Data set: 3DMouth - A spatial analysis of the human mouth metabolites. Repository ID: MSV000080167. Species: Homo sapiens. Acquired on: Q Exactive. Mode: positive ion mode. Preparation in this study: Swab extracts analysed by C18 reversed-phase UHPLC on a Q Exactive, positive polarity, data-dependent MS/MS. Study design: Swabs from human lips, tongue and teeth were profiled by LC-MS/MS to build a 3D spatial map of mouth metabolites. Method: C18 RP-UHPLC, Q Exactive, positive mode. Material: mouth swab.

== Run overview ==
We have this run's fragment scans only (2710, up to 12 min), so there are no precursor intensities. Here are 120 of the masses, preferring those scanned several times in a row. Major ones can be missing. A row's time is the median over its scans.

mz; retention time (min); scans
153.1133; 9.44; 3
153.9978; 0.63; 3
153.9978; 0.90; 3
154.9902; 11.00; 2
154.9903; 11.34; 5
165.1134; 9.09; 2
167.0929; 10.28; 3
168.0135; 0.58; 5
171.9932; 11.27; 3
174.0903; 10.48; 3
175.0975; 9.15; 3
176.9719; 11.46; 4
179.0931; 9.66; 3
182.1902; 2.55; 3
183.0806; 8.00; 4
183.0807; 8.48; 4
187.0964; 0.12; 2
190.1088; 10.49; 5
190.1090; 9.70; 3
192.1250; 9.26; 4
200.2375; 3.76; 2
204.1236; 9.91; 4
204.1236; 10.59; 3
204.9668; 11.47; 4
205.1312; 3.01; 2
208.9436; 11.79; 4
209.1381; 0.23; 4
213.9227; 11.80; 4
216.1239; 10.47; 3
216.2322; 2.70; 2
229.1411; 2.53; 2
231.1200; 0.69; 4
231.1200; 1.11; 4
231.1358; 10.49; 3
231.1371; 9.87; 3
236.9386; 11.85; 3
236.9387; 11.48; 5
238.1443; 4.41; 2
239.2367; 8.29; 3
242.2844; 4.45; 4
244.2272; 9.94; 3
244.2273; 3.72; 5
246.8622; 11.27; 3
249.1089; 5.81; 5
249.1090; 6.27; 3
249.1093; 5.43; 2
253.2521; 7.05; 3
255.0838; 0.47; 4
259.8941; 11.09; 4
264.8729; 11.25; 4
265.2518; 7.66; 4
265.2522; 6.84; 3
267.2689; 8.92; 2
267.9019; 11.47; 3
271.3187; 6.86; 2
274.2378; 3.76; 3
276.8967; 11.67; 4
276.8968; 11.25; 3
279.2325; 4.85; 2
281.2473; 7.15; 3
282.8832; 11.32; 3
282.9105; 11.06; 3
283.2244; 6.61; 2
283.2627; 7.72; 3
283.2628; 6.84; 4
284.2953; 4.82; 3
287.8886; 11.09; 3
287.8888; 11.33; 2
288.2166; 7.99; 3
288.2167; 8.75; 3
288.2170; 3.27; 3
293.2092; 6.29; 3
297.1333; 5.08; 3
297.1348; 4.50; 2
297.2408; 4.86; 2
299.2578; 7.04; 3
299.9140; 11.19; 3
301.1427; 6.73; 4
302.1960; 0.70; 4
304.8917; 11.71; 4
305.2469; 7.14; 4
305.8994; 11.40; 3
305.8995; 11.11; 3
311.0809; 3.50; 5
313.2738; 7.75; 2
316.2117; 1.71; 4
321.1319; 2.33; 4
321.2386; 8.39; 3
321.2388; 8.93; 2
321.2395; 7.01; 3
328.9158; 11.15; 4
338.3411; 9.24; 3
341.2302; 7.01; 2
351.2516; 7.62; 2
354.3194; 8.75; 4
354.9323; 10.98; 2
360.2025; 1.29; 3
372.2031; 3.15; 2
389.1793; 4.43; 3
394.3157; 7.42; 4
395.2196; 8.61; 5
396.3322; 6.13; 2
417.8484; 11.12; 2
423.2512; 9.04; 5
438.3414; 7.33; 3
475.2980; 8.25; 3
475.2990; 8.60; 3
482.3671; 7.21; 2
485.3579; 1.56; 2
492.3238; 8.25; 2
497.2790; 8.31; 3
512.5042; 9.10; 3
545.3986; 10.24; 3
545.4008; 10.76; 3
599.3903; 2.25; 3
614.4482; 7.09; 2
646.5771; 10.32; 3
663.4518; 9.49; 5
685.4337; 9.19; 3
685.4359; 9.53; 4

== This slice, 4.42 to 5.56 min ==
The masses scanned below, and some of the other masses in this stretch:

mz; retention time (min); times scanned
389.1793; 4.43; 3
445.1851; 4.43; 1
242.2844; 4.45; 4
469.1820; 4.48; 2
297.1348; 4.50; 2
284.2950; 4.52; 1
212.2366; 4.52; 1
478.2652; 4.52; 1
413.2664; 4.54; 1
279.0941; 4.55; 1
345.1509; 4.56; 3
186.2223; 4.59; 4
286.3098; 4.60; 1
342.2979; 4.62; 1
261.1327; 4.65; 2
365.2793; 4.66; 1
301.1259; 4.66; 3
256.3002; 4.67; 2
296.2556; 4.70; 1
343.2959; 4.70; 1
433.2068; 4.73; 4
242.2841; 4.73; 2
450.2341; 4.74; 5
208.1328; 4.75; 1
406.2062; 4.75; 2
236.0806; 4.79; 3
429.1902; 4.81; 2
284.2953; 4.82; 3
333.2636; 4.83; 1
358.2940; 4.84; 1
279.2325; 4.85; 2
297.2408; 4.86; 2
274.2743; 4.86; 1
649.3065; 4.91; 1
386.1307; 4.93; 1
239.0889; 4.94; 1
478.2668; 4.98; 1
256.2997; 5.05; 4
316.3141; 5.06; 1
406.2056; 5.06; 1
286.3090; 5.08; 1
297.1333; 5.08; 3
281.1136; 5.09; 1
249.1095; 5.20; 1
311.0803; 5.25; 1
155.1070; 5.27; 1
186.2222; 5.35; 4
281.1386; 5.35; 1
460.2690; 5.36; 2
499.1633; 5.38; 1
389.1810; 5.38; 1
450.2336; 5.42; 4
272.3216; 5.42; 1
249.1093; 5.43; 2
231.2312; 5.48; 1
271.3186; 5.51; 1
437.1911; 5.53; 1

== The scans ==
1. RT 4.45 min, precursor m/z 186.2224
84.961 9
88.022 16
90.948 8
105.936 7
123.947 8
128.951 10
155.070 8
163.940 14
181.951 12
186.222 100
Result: Ion formula probably C12H28N+. May be an in-source fragment.

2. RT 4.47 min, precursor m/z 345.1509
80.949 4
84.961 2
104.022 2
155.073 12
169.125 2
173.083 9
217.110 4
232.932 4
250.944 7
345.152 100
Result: [M+Na]+ of C14H26O8; best candidate, uncertain: bis[2-(2-hydroxyethoxy)ethyl] hexanedioate, O=C(CCCCC(=O)OCCOCCO)OCCOCCO. Class: Fatty Acyls. Another ion of the same compound would help confirm this.
Annotated peaks: m/z 345.152 precursor; m/z 217.110 C10H17O5+; m/z 173.083 C8H13O4+; m/z 155.073 C8H11O3+

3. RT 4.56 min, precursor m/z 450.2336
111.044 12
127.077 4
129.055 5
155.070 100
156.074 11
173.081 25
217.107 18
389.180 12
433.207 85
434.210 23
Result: [M+NH4]+ of C20H32O10, probably 1,4,7,14,17,20-hexaoxacyclohexacosane-8,13,21,26-tetrone, O=C1CCCCC(=O)OCCOCCOC(=O)CCCCC(=O)OCCOCCO1. Class: Carboxylic acids and derivatives.
Annotated peaks: m/z 433.207 C20H33O10+ (NH3 lost); m/z 389.180 C18H29O9+ (C2H7NO lost); m/z 217.107 C10H17O5+; m/z 173.081 C8H13O4+; m/z 155.070 C8H11O3+; m/z 129.055 C6H9O3+; m/z 111.044 C6H7O2+
Ranked candidates for C20H32O10 [M+NH4]+: 1,4,7,14,17,20-hexaoxacyclohexacosane-8,13,21,26-tetrone, O=C1CCCCC(=O)OCCOCCOC(=O)CCCCC(=O)OCCOCCO1 (0.74); other (0.26)

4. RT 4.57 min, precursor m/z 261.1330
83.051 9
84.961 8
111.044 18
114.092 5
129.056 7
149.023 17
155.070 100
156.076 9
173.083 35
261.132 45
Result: Reads as magnesium adduct ion (MgC12H19N3O2+).

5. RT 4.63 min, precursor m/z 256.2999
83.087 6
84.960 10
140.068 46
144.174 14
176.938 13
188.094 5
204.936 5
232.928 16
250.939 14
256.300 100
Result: Low-mass fragments fit 144.174 C9H22N+.

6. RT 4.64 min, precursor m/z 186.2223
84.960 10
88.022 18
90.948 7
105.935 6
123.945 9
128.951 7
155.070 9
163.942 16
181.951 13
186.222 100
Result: Ion formula probably C12H28N+. May be an in-source fragment.

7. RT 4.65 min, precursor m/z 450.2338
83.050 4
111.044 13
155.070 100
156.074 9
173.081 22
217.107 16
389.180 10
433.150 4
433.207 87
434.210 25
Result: [M+NH4]+ of C20H32O10, probably 1,4,7,14,17,20-hexaoxacyclohexacosane-8,13,21,26-tetrone, O=C1CCCCC(=O)OCCOCCOC(=O)CCCCC(=O)OCCOCCO1. Class: Carboxylic acids and derivatives.
Annotated peaks: m/z 433.207 C20H33O10+ (NH3 lost); m/z 389.180 C18H29O9+ (C2H7NO lost); m/z 217.107 C10H17O5+; m/z 173.081 C8H13O4+; m/z 155.070 C8H11O3+; m/z 111.044 C6H7O2+; m/z 83.050 C5H7O+
Ranked candidates for C20H32O10 [M+NH4]+: 1,4,7,14,17,20-hexaoxacyclohexacosane-8,13,21,26-tetrone, O=C1CCCCC(=O)OCCOCCOC(=O)CCCCC(=O)OCCOCCO1 (0.74); other (0.26)

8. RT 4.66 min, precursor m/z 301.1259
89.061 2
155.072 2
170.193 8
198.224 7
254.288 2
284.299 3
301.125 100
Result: Low-mass fragments fit 89.061 C4H9O2+. Often a marker: 89.061 (polyethylene glycol unit); isomers are possible.

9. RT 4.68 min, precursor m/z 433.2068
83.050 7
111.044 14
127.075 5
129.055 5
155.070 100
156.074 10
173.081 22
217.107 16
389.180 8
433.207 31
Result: [M+H]+ of C20H32O10; best candidate, uncertain: 1,4,7,14,17,20-hexaoxacyclohexacosane-8,13,21,26-tetrone, O=C1CCCCC(=O)OCCOCCOC(=O)CCCCC(=O)OCCOCCO1. Class: Carboxylic acids and derivatives.
Annotated peaks: m/z 433.207 precursor; m/z 389.180 C18H29O9+ (C2H4O lost); m/z 217.107 C10H17O5+; m/z 173.081 C8H13O4+; m/z 155.070 C8H11O3+; m/z 129.055 C6H9O3+; m/z 127.075 C7H11O2+; m/z 111.044 C6H7O2+; m/z 83.050 C5H7O+
Ranked candidates for C20H32O10 [M+H]+: 1,4,7,14,17,20-hexaoxacyclohexacosane-8,13,21,26-tetrone, O=C1CCCCC(=O)OCCOCCOC(=O)CCCCC(=O)OCCOCCO1 (0.67); other (0.33)

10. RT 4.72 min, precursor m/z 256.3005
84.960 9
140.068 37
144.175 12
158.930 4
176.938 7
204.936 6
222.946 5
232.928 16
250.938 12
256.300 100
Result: Ion formula probably C17H38N+. This spectrum alone may not be enough to confirm it.

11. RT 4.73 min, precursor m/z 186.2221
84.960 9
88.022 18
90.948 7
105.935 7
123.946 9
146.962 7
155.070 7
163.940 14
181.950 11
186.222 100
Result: Ion formula probably C12H28N+. This spectrum alone may not be enough to confirm it.

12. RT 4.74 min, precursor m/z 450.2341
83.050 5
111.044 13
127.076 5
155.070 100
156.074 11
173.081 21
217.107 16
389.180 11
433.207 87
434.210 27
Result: [M+NH4]+ of C20H32O10, probably 1,4,7,14,17,20-hexaoxacyclohexacosane-8,13,21,26-tetrone, O=C1CCCCC(=O)OCCOCCOC(=O)CCCCC(=O)OCCOCCO1.
Annotated peaks: m/z 433.207 C20H33O10+ (NH3 lost); m/z 389.180 C18H29O9+ (C2H7NO lost); m/z 217.107 C10H17O5+; m/z 173.081 C8H13O4+; m/z 155.070 C8H11O3+; m/z 127.076 C7H11O2+; m/z 111.044 C6H7O2+; m/z 83.050 C5H7O+
Ranked candidates for C20H32O10 [M+NH4]+: 1,4,7,14,17,20-hexaoxacyclohexacosane-8,13,21,26-tetrone, O=C1CCCCC(=O)OCCOCCOC(=O)CCCCC(=O)OCCOCCO1 (0.74); other (0.26)

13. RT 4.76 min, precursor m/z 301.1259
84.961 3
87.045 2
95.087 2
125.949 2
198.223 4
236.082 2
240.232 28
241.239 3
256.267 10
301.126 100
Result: Ion formula probably C17H18NO4+. What was isolated is the M+1 isotope of that ion.

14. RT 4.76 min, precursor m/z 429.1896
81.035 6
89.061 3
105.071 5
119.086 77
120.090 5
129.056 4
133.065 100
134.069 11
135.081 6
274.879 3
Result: Ion formula probably C24H29O7+.
Annotated peaks: m/z 135.081 C9H11O+; m/z 133.065 C9H9O+; m/z 129.056 C6H9O3+; m/z 119.086 C9H11+; m/z 105.071 C8H9+; m/z 81.035 C5H5O+

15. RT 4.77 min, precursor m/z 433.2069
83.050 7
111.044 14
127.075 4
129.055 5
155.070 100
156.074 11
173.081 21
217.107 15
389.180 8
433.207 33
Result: [M+H]+ of C20H32O10; best candidate, uncertain: 1,4,7,14,17,20-hexaoxacyclohexacosane-8,13,21,26-tetrone, O=C1CCCCC(=O)OCCOCCOC(=O)CCCCC(=O)OCCOCCO1.
Annotated peaks: m/z 433.207 precursor; m/z 389.180 C18H29O9+ (C2H4O lost); m/z 217.107 C10H17O5+; m/z 173.081 C8H13O4+; m/z 155.070 C8H11O3+; m/z 129.055 C6H9O3+; m/z 127.075 C7H11O2+; m/z 111.044 C6H7O2+; m/z 83.050 C5H7O+
Ranked candidates for C20H32O10 [M+H]+: 1,4,7,14,17,20-hexaoxacyclohexacosane-8,13,21,26-tetrone, O=C1CCCCC(=O)OCCOCCOC(=O)CCCCC(=O)OCCOCCO1 (0.67); other (0.33)

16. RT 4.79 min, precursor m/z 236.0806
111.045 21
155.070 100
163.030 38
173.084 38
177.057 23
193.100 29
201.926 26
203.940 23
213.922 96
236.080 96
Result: No annotation.

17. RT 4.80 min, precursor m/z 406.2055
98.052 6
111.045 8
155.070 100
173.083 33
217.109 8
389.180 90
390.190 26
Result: Tentatively 1,4,7,14,17-pentaoxacyclotricosane-8,13,18,23-tetrone, O=C1CCCCC(=O)OCCOC(=O)CCCCC(=O)OCCOCCO1 or a related isomer (C18H28O9, [M+NH4]+). Class: Carboxylic acids and derivatives.
Annotated peaks: m/z 389.180 C18H29O9+ (NH3 lost); m/z 217.109 C10H17O5+; m/z 173.083 C8H13O4+; m/z 155.070 C8H11O3+; m/z 111.045 C6H7O2+
Ranked candidates for C18H28O9 [M+NH4]+: 1,4,7,14,17-pentaoxacyclotricosane-8,13,18,23-tetrone, O=C1CCCCC(=O)OCCOC(=O)CCCCC(=O)OCCOCCO1 (0.38); other (0.62)

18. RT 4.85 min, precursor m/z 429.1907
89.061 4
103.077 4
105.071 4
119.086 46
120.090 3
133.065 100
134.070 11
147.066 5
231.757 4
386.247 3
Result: Ion formula probably C24H29O7+.
Annotated peaks: m/z 147.066 C6H11O4+; m/z 133.065 C9H9O+; m/z 119.086 C9H11+; m/z 105.071 C8H9+

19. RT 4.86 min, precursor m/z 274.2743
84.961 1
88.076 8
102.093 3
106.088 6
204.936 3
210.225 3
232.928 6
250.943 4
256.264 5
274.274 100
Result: Composition C16H36NO2+; not identified further. This scan alone may not settle the call.
Annotated peaks: m/z 274.274 precursor; m/z 256.264 C16H34NO+ (H2O lost); m/z 210.225 C14H28N+

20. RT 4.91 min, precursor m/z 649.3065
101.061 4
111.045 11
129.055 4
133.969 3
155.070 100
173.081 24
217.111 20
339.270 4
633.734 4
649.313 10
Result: Ion formula probably C30H49O15+. Another ion of the same compound would help confirm this.
Annotated peaks: m/z 649.313 precursor; m/z 339.270 C24H35O+; m/z 173.081 C8H13O4+; m/z 155.070 C8H11O3+; m/z 111.045 C6H7O2+

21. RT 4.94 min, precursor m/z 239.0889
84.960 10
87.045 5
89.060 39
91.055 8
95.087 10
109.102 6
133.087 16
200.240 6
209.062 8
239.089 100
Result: [M+Na]+ of C10H16O5; best candidate, uncertain: Lactone G (AA-DEG), O=C1CCCCC(=O)OCCOCCO1. Another ion of the same compound would help confirm this.
Annotated peaks: m/z 239.089 precursor; m/z 133.087 C6H13O3+; m/z 109.102 C8H13+; m/z 95.087 C7H11+; m/z 91.055 C7H7+; m/z 89.060 C4H9O2+; m/z 87.045 C4H7O2+

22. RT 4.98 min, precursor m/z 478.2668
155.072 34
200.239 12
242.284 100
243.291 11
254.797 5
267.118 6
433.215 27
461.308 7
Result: Composition C22H40NO10+; not identified further. This scan alone may not settle the call.
Annotated peaks: m/z 242.284 C16H36N+; m/z 200.239 C13H30N+; m/z 155.072 C8H11O3+

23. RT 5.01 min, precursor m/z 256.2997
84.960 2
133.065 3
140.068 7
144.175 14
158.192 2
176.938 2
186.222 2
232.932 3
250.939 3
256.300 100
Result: Composition C17H38N+; not identified further. This scan alone may not settle the call.

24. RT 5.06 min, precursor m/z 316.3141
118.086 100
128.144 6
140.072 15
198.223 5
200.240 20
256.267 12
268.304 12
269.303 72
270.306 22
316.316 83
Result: No annotation.

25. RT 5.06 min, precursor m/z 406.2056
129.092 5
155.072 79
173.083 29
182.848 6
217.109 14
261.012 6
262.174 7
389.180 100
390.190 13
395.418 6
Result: Tentatively 1,4,7,14,17-pentaoxacyclotricosane-8,13,18,23-tetrone, O=C1CCCCC(=O)OCCOC(=O)CCCCC(=O)OCCOCCO1 or a related isomer (C18H28O9, [M+NH4]+). Class: Carboxylic acids and derivatives.
Annotated peaks: m/z 389.180 C18H29O9+ (NH3 lost); m/z 217.109 C10H17O5+; m/z 173.083 C8H13O4+; m/z 155.072 C8H11O3+; m/z 129.092 C7H13O2+
Ranked candidates for C18H28O9 [M+NH4]+: 1,4,7,14,17-pentaoxacyclotricosane-8,13,18,23-tetrone, O=C1CCCCC(=O)OCCOC(=O)CCCCC(=O)OCCOCCO1 (0.37); other (0.63)

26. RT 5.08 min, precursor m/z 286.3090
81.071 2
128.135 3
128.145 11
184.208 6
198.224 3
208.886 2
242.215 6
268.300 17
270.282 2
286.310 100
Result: Losses from the precursor: H2O to 268.300. Low-mass fragments fit 128.145 C8H18N+, 81.071 C6H9+.

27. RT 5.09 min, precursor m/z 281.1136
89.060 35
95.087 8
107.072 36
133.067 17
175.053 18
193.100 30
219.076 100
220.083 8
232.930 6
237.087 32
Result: Low-mass fragments fit 95.087 C7H11+, 89.060 C4H9O2+. Often a marker: 89.060 (polyethylene glycol unit); isomers are possible.

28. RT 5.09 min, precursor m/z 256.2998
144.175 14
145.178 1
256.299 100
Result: Composition C17H38N+; not identified further. Class: Organonitrogen compounds.
Annotated peaks: m/z 256.299 precursor; m/z 144.175 C9H22N+

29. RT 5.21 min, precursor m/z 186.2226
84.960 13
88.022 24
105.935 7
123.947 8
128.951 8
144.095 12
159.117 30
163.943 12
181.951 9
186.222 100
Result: Unassigned.

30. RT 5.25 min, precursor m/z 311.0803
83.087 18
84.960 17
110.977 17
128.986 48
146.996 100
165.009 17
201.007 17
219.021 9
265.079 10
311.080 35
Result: Candidate ion formulas, none certain: C11H21O6P2+ 0.16; C12H15N4O4S+ 0.08. Low-mass fragments fit 83.087 C6H11+.

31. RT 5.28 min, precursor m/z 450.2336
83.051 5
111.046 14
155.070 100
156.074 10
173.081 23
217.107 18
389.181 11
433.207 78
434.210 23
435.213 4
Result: [M+NH4]+ of C20H32O10, probably 1,4,7,14,17,20-hexaoxacyclohexacosane-8,13,21,26-tetrone, O=C1CCCCC(=O)OCCOCCOC(=O)CCCCC(=O)OCCOCCO1.
Annotated peaks: m/z 433.207 C20H33O10+ (NH3 lost); m/z 389.181 C18H29O9+ (C2H7NO lost); m/z 217.107 C10H17O5+; m/z 173.081 C8H13O4+; m/z 155.070 C8H11O3+; m/z 111.046 C6H7O2+; m/z 83.051 C5H7O+
Ranked candidates for C20H32O10 [M+NH4]+: 1,4,7,14,17,20-hexaoxacyclohexacosane-8,13,21,26-tetrone, O=C1CCCCC(=O)OCCOCCOC(=O)CCCCC(=O)OCCOCCO1 (0.74); other (0.26)

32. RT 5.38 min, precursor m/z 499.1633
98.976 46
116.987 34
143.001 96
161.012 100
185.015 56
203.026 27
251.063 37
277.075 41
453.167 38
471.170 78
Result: Losses from the precursor: CO to 471.170.

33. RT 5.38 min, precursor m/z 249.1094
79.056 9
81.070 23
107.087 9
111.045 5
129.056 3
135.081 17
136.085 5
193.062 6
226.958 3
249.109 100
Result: Ion formula probably C12H18NaO4+. This scan alone may not settle the call.
Annotated peaks: m/z 249.109 precursor; m/z 135.081 C9H11O+; m/z 129.056 C6H9O3+; m/z 111.045 C6H7O2+; m/z 107.087 C8H11+; m/z 81.070 C6H9+; m/z 79.056 C6H7+

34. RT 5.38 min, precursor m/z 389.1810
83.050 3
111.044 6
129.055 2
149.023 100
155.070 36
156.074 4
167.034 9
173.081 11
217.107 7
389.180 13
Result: [M+H]+ of C18H28O9; best candidate, uncertain: 1,4,7,14,17-pentaoxacyclotricosane-8,13,18,23-tetrone, O=C1CCCCC(=O)OCCOC(=O)CCCCC(=O)OCCOCCO1.
Annotated peaks: m/z 389.180 precursor; m/z 217.107 C10H17O5+; m/z 173.081 C8H13O4+; m/z 167.034 C8H7O4+; m/z 155.070 C8H11O3+; m/z 149.023 C8H5O3+; m/z 111.044 C6H7O2+
Ranked candidates for C18H28O9 [M+H]+: 1,4,7,14,17-pentaoxacyclotricosane-8,13,18,23-tetrone, O=C1CCCCC(=O)OCCOC(=O)CCCCC(=O)OCCOCCO1 (0.63); other (0.37)

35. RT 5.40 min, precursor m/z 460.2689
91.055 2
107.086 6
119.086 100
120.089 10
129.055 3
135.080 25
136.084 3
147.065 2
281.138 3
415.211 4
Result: Ion formula probably C26H38NO6+. This scan alone may not settle the call.
Annotated peaks: m/z 415.211 C24H31O6+ (C2H7N lost); m/z 135.080 C9H11O+; m/z 119.086 C9H11+; m/z 107.086 C8H11+

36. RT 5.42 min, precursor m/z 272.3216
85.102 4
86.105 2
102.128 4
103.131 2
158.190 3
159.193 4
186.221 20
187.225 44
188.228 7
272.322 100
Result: Unknown.

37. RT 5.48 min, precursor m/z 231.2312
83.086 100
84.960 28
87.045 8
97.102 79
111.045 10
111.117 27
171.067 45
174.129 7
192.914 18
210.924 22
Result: Ion C14H31O2+, likely [M+H]+ of C14H30O2; structure open. This scan alone may not settle the call.
Annotated peaks: m/z 111.117 C8H15+; m/z 97.102 C7H13+; m/z 83.086 C6H11+

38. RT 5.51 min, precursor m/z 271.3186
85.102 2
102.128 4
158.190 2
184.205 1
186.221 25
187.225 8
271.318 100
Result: Ion formula probably C18H40N+. What was isolated is the M+1 isotope of that ion.

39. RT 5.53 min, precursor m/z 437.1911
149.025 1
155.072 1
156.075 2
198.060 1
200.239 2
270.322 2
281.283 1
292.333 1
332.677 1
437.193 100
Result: Ion formula probably C24H30NaO6+. This scan alone may not settle the call.

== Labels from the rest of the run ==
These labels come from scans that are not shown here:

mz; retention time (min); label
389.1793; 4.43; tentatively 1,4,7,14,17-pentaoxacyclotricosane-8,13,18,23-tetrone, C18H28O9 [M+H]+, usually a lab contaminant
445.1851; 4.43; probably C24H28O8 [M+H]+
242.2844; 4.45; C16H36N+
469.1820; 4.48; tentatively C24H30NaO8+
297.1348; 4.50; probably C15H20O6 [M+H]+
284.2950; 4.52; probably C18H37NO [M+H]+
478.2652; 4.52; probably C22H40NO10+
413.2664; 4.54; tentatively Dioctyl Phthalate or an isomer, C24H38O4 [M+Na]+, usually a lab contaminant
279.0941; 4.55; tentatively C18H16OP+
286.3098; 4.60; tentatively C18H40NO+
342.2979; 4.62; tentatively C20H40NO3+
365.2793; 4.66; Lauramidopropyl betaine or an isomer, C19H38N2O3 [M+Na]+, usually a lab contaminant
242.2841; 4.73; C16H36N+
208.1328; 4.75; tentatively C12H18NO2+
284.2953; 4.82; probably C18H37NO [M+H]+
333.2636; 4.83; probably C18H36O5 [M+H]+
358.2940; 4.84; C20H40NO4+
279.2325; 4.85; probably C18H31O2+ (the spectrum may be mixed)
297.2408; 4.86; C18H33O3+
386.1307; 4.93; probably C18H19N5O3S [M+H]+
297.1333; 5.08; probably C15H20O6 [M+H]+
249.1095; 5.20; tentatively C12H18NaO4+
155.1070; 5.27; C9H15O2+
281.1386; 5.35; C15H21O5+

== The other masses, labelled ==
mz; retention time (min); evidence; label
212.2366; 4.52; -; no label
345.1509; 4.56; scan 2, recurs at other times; tentatively bis[2-(2-hydroxyethoxy)ethyl] hexanedioate, C14H26O8 [M+Na]+, usually a lab contaminant (perhaps background, or a peak's tail)
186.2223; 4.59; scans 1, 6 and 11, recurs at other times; tentatively C12H28N+ (perhaps background, or a peak's tail)
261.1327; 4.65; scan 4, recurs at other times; probably a magnesium adduct ion (perhaps background, or a peak's tail)
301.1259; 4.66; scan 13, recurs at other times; perhaps an isotope peak of C17H18NO4+ (perhaps background, or a peak's tail)
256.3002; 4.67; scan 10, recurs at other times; tentatively C17H38N+ (perhaps background, or a peak's tail)
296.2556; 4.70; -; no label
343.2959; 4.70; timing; probably [M+H]+ of the molecule that gives 365.2793 (Lauramidopropyl betaine or an isomer), usually a lab contaminant
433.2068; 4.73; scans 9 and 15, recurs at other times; tentatively 1,4,7,14,17,20-hexaoxacyclohexacosane-8,13,21,26-tetrone, C20H32O10 [M+H]+, usually a lab contaminant (perhaps background, or a peak's tail)
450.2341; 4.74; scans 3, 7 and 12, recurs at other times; likely 1,4,7,14,17,20-hexaoxacyclohexacosane-8,13,21,26-tetrone, C20H32O10 [M+NH4]+, usually a lab contaminant (perhaps background, or a peak's tail)
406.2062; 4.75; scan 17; tentatively 1,4,7,14,17-pentaoxacyclotricosane-8,13,18,23-tetrone or an isomer, C18H28O9 [M+NH4]+, usually a lab contaminant
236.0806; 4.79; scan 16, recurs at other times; no label (perhaps background, or a peak's tail)
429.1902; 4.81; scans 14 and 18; tentatively C24H29O7+
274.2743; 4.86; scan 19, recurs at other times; probably C16H36NO2+ (perhaps background, or a peak's tail)
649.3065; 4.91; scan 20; tentatively C30H49O15+
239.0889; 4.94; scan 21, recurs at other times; tentatively Lactone G (AA-DEG), C10H16O5 [M+Na]+, usually a lab contaminant (perhaps background, or a peak's tail)
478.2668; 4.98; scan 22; probably C22H40NO10+
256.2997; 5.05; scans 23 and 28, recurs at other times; probably C17H38N+ (perhaps background, or a peak's tail)
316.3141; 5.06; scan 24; no label
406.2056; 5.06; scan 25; tentatively 1,4,7,14,17-pentaoxacyclotricosane-8,13,18,23-tetrone or an isomer, C18H28O9 [M+NH4]+, usually a lab contaminant
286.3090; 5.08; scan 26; no label
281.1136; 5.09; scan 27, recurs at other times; no label (perhaps background, or a peak's tail)
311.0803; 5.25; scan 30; no label
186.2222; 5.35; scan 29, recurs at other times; no label (perhaps background, or a peak's tail)
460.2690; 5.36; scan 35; tentatively C26H38NO6+
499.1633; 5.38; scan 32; no label
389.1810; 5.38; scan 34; tentatively 1,4,7,14,17-pentaoxacyclotricosane-8,13,18,23-tetrone, C18H28O9 [M+H]+, usually a lab contaminant
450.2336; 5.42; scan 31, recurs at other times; likely 1,4,7,14,17,20-hexaoxacyclohexacosane-8,13,21,26-tetrone, C20H32O10 [M+NH4]+, usually a lab contaminant (perhaps background, or a peak's tail)
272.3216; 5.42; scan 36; no label
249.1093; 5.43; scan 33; tentatively C12H18NaO4+
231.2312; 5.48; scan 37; probably C14H30O2 [M+H]+
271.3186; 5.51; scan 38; perhaps an isotope peak of C18H40N+
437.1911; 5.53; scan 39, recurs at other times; tentatively C24H30NaO6+ (perhaps background, or a peak's tail)

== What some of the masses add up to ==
- At 4.66 min, 2 masses probably come from one molecule, Lauramidopropyl betaine or an isomer (C19H38N2O3), usually a lab contaminant: 365.2793 [M+Na]+ and 343.2959 [M+H]+.